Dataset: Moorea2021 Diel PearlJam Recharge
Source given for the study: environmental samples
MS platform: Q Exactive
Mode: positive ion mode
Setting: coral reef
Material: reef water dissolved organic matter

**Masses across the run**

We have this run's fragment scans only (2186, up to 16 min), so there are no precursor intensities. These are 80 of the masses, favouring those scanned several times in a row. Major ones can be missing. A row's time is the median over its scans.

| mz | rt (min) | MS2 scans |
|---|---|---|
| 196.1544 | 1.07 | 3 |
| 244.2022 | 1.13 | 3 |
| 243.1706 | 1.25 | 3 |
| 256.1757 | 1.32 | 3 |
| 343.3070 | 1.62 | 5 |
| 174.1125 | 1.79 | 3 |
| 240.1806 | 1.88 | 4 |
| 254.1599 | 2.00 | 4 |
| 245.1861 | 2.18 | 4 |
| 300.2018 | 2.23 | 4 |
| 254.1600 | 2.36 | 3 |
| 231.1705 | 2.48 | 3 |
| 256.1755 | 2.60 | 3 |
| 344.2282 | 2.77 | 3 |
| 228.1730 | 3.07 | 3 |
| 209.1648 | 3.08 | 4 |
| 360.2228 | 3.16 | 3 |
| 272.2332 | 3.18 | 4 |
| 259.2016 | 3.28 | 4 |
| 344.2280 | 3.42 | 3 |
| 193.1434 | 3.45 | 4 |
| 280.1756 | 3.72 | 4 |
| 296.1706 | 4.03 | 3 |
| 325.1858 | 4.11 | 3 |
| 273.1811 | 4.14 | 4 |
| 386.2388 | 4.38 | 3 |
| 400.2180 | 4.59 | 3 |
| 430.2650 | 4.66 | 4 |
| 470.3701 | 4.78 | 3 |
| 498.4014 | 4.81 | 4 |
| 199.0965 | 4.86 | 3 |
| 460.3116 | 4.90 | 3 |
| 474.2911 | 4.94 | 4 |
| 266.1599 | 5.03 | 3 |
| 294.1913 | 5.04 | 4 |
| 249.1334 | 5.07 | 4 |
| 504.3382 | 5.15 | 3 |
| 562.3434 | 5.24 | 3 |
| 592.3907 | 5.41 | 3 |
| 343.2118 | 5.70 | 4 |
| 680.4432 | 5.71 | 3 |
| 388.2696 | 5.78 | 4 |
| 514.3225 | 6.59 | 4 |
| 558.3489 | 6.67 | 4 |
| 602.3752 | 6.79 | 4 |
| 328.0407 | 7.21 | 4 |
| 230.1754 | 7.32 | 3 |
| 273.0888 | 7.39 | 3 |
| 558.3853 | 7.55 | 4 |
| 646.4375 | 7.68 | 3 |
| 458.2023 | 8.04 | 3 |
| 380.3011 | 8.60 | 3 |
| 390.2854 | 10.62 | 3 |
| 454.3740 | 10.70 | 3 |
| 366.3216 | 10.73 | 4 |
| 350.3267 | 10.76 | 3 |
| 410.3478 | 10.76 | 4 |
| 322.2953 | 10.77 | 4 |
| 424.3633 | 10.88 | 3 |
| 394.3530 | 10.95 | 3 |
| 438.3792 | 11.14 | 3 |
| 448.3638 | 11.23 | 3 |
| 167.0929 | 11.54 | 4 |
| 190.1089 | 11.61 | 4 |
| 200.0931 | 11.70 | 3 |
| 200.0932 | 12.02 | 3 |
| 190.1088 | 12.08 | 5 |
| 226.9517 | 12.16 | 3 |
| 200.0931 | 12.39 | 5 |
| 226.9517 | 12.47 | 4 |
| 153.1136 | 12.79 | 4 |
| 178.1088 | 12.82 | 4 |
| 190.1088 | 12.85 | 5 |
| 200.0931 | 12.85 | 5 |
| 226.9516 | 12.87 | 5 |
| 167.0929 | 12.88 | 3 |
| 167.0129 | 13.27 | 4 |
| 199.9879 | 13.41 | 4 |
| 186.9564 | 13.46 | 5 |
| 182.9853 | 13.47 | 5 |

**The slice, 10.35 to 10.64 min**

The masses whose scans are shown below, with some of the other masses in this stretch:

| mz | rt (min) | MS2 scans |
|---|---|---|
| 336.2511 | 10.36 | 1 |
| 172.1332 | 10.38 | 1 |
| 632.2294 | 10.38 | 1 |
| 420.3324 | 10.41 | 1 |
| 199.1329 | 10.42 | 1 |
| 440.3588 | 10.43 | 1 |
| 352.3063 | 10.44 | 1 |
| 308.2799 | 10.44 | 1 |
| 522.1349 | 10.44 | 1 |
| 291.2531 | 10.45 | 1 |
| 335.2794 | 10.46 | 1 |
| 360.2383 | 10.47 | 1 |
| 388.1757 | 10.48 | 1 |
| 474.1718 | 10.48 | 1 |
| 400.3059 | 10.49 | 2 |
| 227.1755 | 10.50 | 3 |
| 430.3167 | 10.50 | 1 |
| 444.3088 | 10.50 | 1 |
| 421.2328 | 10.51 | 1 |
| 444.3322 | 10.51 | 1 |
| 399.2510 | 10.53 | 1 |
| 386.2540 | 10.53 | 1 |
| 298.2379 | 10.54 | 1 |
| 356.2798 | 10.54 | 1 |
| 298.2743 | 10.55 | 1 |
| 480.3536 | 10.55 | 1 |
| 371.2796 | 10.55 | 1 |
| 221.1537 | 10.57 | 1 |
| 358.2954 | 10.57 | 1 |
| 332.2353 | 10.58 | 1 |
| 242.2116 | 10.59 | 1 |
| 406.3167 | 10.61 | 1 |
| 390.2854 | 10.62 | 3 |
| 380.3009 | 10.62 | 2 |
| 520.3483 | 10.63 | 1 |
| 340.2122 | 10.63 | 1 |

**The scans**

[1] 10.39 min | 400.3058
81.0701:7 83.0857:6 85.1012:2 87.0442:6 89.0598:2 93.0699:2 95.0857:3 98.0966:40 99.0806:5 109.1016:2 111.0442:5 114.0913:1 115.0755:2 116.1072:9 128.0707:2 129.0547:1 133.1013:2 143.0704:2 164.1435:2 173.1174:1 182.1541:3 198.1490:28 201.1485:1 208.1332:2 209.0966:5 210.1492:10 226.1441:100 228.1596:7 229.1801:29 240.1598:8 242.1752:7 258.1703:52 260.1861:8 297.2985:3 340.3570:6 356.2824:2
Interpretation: Best ion formula, uncertain: C22H42NO5+.
Assigned peaks: 81.0701: C6H9+; 83.0857: C6H11+; 87.0442: C4H7O2+; 98.0966: C6H12N+; 99.0806: C6H11O+; 111.0442: C6H7O2+; 116.1072: C6H14NO+; 198.1490: C11H20NO2+; 210.1492: C12H20NO2+; 226.1441: C12H20NO3+; 228.1596: C12H22NO3+; 229.1801: C13H25O3+; 240.1598: C13H22NO3+; 242.1752: C13H24NO3+; 258.1703: C13H24NO4+; 260.1861: C13H26NO4+

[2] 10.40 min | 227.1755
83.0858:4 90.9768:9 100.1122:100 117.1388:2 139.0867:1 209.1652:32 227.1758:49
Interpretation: Ion formula C12H23N2O2+; adduct and structure open.
Assigned peaks: 100.1122: C6H14N+; 209.1652: C12H21N2O+; 227.1758: C12H23N2O2+ precursor

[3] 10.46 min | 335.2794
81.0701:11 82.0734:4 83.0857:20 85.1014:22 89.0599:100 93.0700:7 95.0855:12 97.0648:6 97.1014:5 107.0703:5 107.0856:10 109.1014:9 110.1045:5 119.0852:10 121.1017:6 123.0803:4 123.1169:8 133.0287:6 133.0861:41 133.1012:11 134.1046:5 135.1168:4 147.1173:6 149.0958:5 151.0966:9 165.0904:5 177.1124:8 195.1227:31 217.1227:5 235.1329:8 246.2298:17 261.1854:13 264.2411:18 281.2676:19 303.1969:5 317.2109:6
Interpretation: C18H39O5+; most likely C18H38O5 as [M+H]+. No structure assigned.
Assigned peaks: 81.0701: C6H9+; 83.0857: C6H11+; 85.1014: C6H13+; 93.0700: C7H9+; 95.0855: C7H11+; 97.0648: C6H9O+; 97.1014: C7H13+; 107.0703: C4H11O3+; 107.0856: C8H11+; 109.1014: C8H13+; 119.0852: C9H11+; 121.1017: C9H13+; 123.0803: C8H11O+; 123.1169: C9H15+; 133.1012: C10H13+; 135.1168: C10H15+; 147.1173: C11H15+; 149.0958: C10H13O+; 151.0966: C6H15O4+; 195.1227: C8H19O5+

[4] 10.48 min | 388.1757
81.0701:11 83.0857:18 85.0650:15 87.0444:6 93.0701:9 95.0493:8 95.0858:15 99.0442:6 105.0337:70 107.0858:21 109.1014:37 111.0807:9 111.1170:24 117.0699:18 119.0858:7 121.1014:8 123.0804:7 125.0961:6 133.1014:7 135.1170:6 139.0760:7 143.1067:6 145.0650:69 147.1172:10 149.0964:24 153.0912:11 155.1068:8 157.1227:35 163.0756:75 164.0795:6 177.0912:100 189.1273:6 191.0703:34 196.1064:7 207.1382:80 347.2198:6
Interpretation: Ion formula C21H26NO6+; adduct and structure open.
Assigned peaks: 81.0701: C6H9+; 83.0857: C6H11+; 85.0650: C5H9O+; 87.0444: C4H7O2+; 93.0701: C7H9+; 95.0493: C6H7O+; 95.0858: C7H11+; 99.0442: C5H7O2+; 105.0337: C7H5O+; 107.0858: C8H11+; 109.1014: C8H13+; 111.0807: C7H11O+; 111.1170: C8H15+; 117.0699: C9H9+; 119.0858: C9H11+; 121.1014: C9H13+; 123.0804: C8H11O+; 125.0961: C8H13O+; 133.1014: C10H13+; 135.1170: C10H15+; 139.0760: C8H11O2+; 143.1067: C8H15O2+; 145.0650: C10H9O+; 147.1172: C11H15+; 149.0964: C10H13O+; 153.0912: C9H13O2+; 155.1068: C9H15O2+; 157.1227: C9H17O2+; 163.0756: C10H11O2+; 177.0912: C11H13O2+; 189.1273: C13H17O+; 191.0703: C11H11O3+; 207.1382: C13H19O2+

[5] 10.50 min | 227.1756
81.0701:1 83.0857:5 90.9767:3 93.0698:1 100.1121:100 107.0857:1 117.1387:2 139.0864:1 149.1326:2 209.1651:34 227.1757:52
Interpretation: Ion formula C12H23N2O2+; adduct and structure open.
Assigned peaks: 83.0857: C6H11+; 100.1121: C6H14N+; 209.1651: C12H21N2O+; 227.1757: C12H23N2O2+ precursor

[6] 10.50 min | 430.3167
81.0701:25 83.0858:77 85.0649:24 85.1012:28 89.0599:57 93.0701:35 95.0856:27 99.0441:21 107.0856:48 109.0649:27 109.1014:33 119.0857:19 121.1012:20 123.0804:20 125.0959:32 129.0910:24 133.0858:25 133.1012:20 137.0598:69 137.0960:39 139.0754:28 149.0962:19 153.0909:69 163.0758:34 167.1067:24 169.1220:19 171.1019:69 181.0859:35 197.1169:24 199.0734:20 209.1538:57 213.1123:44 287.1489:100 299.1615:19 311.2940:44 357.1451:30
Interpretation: Best ion formula, uncertain: C23H44NO6+.
Assigned peaks: 81.0701: C6H9+; 83.0858: C6H11+; 85.0649: C5H9O+; 85.1012: C6H13+; 93.0701: C7H9+; 95.0856: C7H11+; 99.0441: C5H7O2+; 107.0856: C8H11+; 109.0649: C7H9O+; 109.1014: C8H13+; 119.0857: C9H11+; 121.1012: C9H13+; 123.0804: C8H11O+; 125.0959: C8H13O+; 129.0910: C7H13O2+; 133.1012: C10H13+; 137.0598: C8H9O2+; 137.0960: C9H13O+; 139.0754: C8H11O2+; 149.0962: C10H13O+; 153.0909: C9H13O2+; 163.0758: C10H11O2+; 167.1067: C10H15O2+; 169.1220: C10H17O2+; 171.1019: C9H15O3+; 181.0859: C10H13O3+; 197.1169: C11H17O3+; 209.1538: C13H21O2+; 213.1123: C11H17O4+; 287.1489: C14H23O6+; 311.2940: C20H39O2+

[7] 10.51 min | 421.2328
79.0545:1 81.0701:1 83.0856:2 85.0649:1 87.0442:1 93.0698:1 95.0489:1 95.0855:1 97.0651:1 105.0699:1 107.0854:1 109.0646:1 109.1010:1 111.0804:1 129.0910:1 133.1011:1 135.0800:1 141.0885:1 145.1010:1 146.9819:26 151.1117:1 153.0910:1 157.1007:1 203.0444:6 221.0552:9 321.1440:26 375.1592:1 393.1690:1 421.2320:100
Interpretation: C18H39NaO7P+; most likely C18H39O7P as [M+Na]+. No structure assigned.
Assigned peaks: 83.0856: C6H11+; 93.0698: C7H9+; 141.0885: C6H14NaO2+; 146.9819: C2H5NaO4P+; 203.0444: C6H13NaO4P+; 221.0552: C6H15NaO5P+; 321.1440: C12H27NaO6P+; 421.2320: C18H39NaO7P+ precursor
Ranked candidates for C18H39O7P [M+Na]+: Tri(butoxyethyl)phosphate, CCCCOCCOP(=O)(OCCOCCCC)OCCOCCCC (0.17); not listed (0.83)

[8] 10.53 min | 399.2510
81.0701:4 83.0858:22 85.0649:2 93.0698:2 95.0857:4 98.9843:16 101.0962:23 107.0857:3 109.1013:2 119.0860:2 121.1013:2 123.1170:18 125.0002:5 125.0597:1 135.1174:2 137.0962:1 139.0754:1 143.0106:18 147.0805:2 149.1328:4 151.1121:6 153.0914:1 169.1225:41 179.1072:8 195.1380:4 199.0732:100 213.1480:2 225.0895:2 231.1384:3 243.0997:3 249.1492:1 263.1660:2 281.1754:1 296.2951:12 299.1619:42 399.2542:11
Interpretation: Comes out with scan 7, and the two masses fit one molecule, C18H39O7P, as [M+Na]+ there and [M+H]+ here. Tentative: Tri(butoxyethyl)phosphate (C18H39O7P, [M+H]+), CCCCOCCOP(=O)(OCCOCCCC)OCCOCCCC, or a close isomer.
Assigned peaks: 83.0858: C6H11+; 98.9843: H4O4P+; 101.0962: C6H13O+; 125.0002: C2H6O4P+; 143.0106: C2H8O5P+; 199.0732: C6H16O5P+; 225.0895: C8H18O5P+; 243.0997: C8H20O6P+; 299.1619: C12H28O6P+; 399.2542: C18H40O7P+ precursor

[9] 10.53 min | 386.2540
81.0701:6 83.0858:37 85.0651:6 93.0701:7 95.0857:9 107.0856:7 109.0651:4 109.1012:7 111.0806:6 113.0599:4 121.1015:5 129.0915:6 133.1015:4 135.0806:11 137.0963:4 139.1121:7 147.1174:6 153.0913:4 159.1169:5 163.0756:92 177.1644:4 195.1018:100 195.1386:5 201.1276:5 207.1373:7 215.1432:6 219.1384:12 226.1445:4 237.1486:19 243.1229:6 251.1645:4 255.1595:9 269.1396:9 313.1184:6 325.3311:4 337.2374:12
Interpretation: C20H36NO6+; most likely C20H32O6 as [M+NH4]+. No structure assigned.
Assigned peaks: 81.0701: C6H9+; 83.0858: C6H11+; 85.0651: C5H9O+; 93.0701: C7H9+; 95.0857: C7H11+; 107.0856: C8H11+; 109.0651: C7H9O+; 109.1012: C8H13+; 111.0806: C7H11O+; 113.0599: C6H9O2+; 121.1015: C9H13+; 129.0915: C7H13O2+; 133.1015: C10H13+; 135.0806: C9H11O+; 137.0963: C9H13O+; 139.1121: C9H15O+; 147.1174: C11H15+; 153.0913: C9H13O2+; 159.1169: C12H15+; 163.0756: C10H11O2+; 177.1644: C13H21+; 195.1018: C11H15O3+; 195.1386: C12H19O2+; 201.1276: C14H17O+; 207.1373: C13H19O2+; 226.1445: C12H20NO3+; 237.1486: C14H21O3+; 243.1229: C12H19O5+; 251.1645: C15H23O3+; 255.1595: C14H23O4+; 269.1396: C14H21O5+

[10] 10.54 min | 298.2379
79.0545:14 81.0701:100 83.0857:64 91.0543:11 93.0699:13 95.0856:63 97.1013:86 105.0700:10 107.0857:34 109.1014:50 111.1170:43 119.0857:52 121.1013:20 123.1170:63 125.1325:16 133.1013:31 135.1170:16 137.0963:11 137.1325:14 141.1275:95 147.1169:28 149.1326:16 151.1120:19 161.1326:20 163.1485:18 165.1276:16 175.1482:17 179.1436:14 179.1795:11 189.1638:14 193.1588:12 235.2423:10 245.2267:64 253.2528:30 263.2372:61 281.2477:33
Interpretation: Ion formula C17H32NO3+; adduct and structure open.
Assigned peaks: 79.0545: C6H7+; 81.0701: C6H9+; 83.0857: C6H11+; 91.0543: C7H7+; 93.0699: C7H9+; 95.0856: C7H11+; 97.1013: C7H13+; 105.0700: C8H9+; 107.0857: C8H11+; 109.1014: C8H13+; 111.1170: C8H15+; 119.0857: C9H11+; 121.1013: C9H13+; 123.1170: C9H15+; 125.1325: C9H17+; 133.1013: C10H13+; 135.1170: C10H15+; 137.0963: C9H13O+; 137.1325: C10H17+; 141.1275: C9H17O+; 147.1169: C11H15+; 149.1326: C11H17+; 151.1120: C10H15O+; 161.1326: C12H17+; 163.1485: C12H19+; 165.1276: C11H17O+; 179.1436: C12H19O+; 179.1795: C13H23+; 189.1638: C14H21+; 193.1588: C13H21O+

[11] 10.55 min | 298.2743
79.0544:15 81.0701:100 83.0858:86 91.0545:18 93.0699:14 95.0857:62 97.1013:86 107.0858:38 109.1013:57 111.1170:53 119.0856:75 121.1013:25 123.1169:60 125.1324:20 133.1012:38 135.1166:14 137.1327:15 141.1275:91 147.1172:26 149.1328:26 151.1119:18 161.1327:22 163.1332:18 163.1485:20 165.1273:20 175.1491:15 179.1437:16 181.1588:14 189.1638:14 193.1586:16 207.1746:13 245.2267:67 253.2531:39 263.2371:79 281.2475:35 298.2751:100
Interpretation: Ion formula C18H36NO2+; adduct and structure open.
Assigned peaks: 79.0544: C6H7+; 81.0701: C6H9+; 83.0858: C6H11+; 91.0545: C7H7+; 93.0699: C7H9+; 95.0857: C7H11+; 97.1013: C7H13+; 107.0858: C8H11+; 109.1013: C8H13+; 111.1170: C8H15+; 119.0856: C9H11+; 121.1013: C9H13+; 123.1169: C9H15+; 125.1324: C9H17+; 133.1012: C10H13+; 135.1166: C10H15+; 137.1327: C10H17+; 141.1275: C9H17O+; 147.1172: C11H15+; 149.1328: C11H17+; 151.1119: C10H15O+; 161.1327: C12H17+; 163.1485: C12H19+; 181.1588: C12H21O+; 245.2267: C18H29+; 253.2531: C17H33O+; 263.2371: C18H31O+; 281.2475: C18H33O2+; 298.2751: C18H36NO2+ precursor

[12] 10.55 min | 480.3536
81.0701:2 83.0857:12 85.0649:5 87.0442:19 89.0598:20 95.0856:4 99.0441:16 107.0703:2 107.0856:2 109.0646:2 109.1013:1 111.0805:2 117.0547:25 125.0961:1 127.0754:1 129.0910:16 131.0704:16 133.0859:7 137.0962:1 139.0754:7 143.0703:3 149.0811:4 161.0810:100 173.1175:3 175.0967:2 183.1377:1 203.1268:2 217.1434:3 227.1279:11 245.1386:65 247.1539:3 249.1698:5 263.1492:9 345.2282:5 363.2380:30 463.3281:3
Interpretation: C24H50NO8+; most likely C24H46O8 as [M+NH4]+. No structure assigned.
Assigned peaks: 83.0857: C6H11+; 85.0649: C5H9O+; 87.0442: C4H7O2+; 89.0598: C4H9O2+; 99.0441: C5H7O2+; 117.0547: C5H9O3+; 129.0910: C7H13O2+; 131.0704: C6H11O3+; 133.0859: C6H13O3+; 139.0754: C8H11O2+; 161.0810: C7H13O4+; 227.1279: C12H19O4+; 245.1386: C12H21O5+; 249.1698: C12H25O5+; 263.1492: C12H23O6+; 363.2380: C18H35O7+

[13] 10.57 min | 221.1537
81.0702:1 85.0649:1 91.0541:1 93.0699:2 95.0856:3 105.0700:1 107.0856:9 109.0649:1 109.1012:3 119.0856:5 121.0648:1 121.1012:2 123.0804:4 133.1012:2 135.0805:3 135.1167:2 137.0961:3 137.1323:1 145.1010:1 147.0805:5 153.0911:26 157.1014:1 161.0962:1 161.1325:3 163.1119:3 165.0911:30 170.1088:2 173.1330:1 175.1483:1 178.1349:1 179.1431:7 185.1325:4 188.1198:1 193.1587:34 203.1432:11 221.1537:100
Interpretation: Ion formula C14H21O2+; adduct and structure open.
Assigned peaks: 93.0699: C7H9+; 95.0856: C7H11+; 107.0856: C8H11+; 109.1012: C8H13+; 119.0856: C9H11+; 121.1012: C9H13+; 123.0804: C8H11O+; 133.1012: C10H13+; 135.0805: C9H11O+; 135.1167: C10H15+; 137.0961: C9H13O+; 147.0805: C10H11O+; 153.0911: C9H13O2+; 161.1325: C12H17+; 163.1119: C11H15O+; 165.0911: C10H13O2+; 179.1431: C12H19O+; 185.1325: C14H17+; 193.1587: C13H21O+; 203.1432: C14H19O+; 221.1537: C14H21O2+ precursor

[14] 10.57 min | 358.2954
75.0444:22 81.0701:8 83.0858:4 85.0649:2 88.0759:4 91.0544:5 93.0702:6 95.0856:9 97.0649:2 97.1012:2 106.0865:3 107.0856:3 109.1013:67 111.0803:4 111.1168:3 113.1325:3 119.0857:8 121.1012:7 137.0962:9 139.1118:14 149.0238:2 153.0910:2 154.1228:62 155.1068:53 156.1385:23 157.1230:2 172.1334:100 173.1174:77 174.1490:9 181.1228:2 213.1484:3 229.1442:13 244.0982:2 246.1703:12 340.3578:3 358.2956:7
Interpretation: Ion formula C20H40NO4+; adduct and structure open.
Assigned peaks: 75.0444: C3H7O2+; 81.0701: C6H9+; 83.0858: C6H11+; 91.0544: C7H7+; 93.0702: C7H9+; 95.0856: C7H11+; 109.1013: C8H13+; 119.0857: C9H11+; 121.1012: C9H13+; 137.0962: C9H13O+; 139.1118: C9H15O+; 154.1228: C9H16NO+; 155.1068: C9H15O2+; 156.1385: C9H18NO+; 172.1334: C9H18NO2+; 173.1174: C9H17O3+; 174.1490: C9H20NO2+; 229.1442: C12H21O4+; 246.1703: C12H24NO4+; 358.2956: C20H40NO4+ precursor

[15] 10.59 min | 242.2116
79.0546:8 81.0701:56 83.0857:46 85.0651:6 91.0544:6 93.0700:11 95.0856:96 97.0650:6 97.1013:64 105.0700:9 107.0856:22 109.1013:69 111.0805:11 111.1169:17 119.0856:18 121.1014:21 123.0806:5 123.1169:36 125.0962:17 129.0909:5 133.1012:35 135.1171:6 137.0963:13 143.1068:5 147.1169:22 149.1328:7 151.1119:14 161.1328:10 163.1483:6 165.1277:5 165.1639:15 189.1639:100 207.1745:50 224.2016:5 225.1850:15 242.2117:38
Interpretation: Ion formula C14H28NO2+; adduct and structure open.
Assigned peaks: 79.0546: C6H7+; 81.0701: C6H9+; 83.0857: C6H11+; 85.0651: C5H9O+; 91.0544: C7H7+; 93.0700: C7H9+; 95.0856: C7H11+; 97.0650: C6H9O+; 97.1013: C7H13+; 105.0700: C8H9+; 107.0856: C8H11+; 109.1013: C8H13+; 111.0805: C7H11O+; 111.1169: C8H15+; 119.0856: C9H11+; 121.1014: C9H13+; 123.0806: C8H11O+; 123.1169: C9H15+; 125.0962: C8H13O+; 129.0909: C7H13O2+; 133.1012: C10H13+; 143.1068: C8H15O2+; 147.1169: C11H15+; 149.1328: C11H17+; 161.1328: C12H17+; 163.1483: C12H19+; 165.1277: C11H17O+; 165.1639: C12H21+; 189.1639: C14H21+; 207.1745: C14H23O+; 224.2016: C14H26NO+; 225.1850: C14H25O2+; 242.2117: C14H28NO2+ precursor

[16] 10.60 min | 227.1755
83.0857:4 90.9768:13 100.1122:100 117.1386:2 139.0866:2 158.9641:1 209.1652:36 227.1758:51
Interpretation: Ion formula C12H23N2O2+; adduct and structure open.
Assigned peaks: 83.0857: C6H11+; 100.1122: C6H14N+; 209.1652: C12H21N2O+; 227.1758: C12H23N2O2+ precursor

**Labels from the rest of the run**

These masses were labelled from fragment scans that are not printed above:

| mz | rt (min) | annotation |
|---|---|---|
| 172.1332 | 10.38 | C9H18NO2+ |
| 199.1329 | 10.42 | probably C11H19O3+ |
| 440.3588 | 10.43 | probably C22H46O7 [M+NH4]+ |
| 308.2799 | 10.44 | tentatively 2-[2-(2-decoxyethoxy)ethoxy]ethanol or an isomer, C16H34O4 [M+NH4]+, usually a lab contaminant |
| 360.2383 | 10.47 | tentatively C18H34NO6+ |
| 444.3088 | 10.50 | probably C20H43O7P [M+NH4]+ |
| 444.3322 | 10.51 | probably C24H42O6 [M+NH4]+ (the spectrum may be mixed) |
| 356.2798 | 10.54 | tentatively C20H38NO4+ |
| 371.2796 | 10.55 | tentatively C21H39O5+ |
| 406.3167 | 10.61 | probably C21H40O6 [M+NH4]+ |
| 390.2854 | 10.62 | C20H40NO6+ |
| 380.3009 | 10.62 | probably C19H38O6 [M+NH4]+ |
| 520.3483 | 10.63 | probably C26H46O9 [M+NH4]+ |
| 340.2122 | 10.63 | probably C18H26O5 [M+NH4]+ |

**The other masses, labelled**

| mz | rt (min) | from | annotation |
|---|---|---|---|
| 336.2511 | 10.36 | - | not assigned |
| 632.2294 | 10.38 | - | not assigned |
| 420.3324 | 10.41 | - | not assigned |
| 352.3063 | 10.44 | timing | probably [M+NH4]+ of the molecule that gives 335.2794 (C18H38O5) |
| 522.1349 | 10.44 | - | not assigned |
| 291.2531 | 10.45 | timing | probably [M+H]+ of the molecule that gives 308.2799 (tentatively 2-[2-(2-decoxyethoxy)ethoxy]ethanol or an isomer), usually a lab contaminant |
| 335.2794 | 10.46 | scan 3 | probably C18H38O5 [M+H]+ |
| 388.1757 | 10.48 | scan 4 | C21H26NO6+ |
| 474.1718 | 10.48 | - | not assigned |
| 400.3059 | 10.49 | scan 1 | tentatively C22H42NO5+ |
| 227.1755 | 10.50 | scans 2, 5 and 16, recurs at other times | C12H23N2O2+ (perhaps background, or a peak's tail) |
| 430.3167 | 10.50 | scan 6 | tentatively C23H44NO6+ |
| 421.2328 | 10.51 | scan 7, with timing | probably [M+Na]+ of the molecule that gives 399.2510 (tentatively Tri(butoxyethyl)phosphate or an isomer), usually a lab contaminant |
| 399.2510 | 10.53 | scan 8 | tentatively Tri(butoxyethyl)phosphate or an isomer, C18H39O7P [M+H]+, usually a lab contaminant |
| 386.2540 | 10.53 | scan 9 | probably C20H32O6 [M+NH4]+ |
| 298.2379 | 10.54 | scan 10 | C17H32NO3+ |
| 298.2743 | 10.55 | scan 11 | C18H36NO2+ |
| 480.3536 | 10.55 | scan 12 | probably C24H46O8 [M+NH4]+ |
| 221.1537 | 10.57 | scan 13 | C14H21O2+ |
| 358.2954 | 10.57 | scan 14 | C20H40NO4+ |
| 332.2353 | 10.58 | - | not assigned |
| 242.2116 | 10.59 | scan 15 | C14H28NO2+ |

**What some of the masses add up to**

- At 10.44 min, 2 masses probably come from one molecule, tentatively 2-[2-(2-decoxyethoxy)ethoxy]ethanol or an isomer (C16H34O4), usually a lab contaminant: 308.2799 [M+NH4]+ and 291.2531 [M+H]+.
- At 10.46 min, 2 masses probably come from one molecule, C18H38O5: 335.2794 [M+H]+ and 352.3063 [M+NH4]+.
- At 10.53 min, 2 masses probably come from one molecule, tentatively Tri(butoxyethyl)phosphate or an isomer (C18H39O7P), usually a lab contaminant: 399.2510 [M+H]+ and 421.2328 [M+Na]+.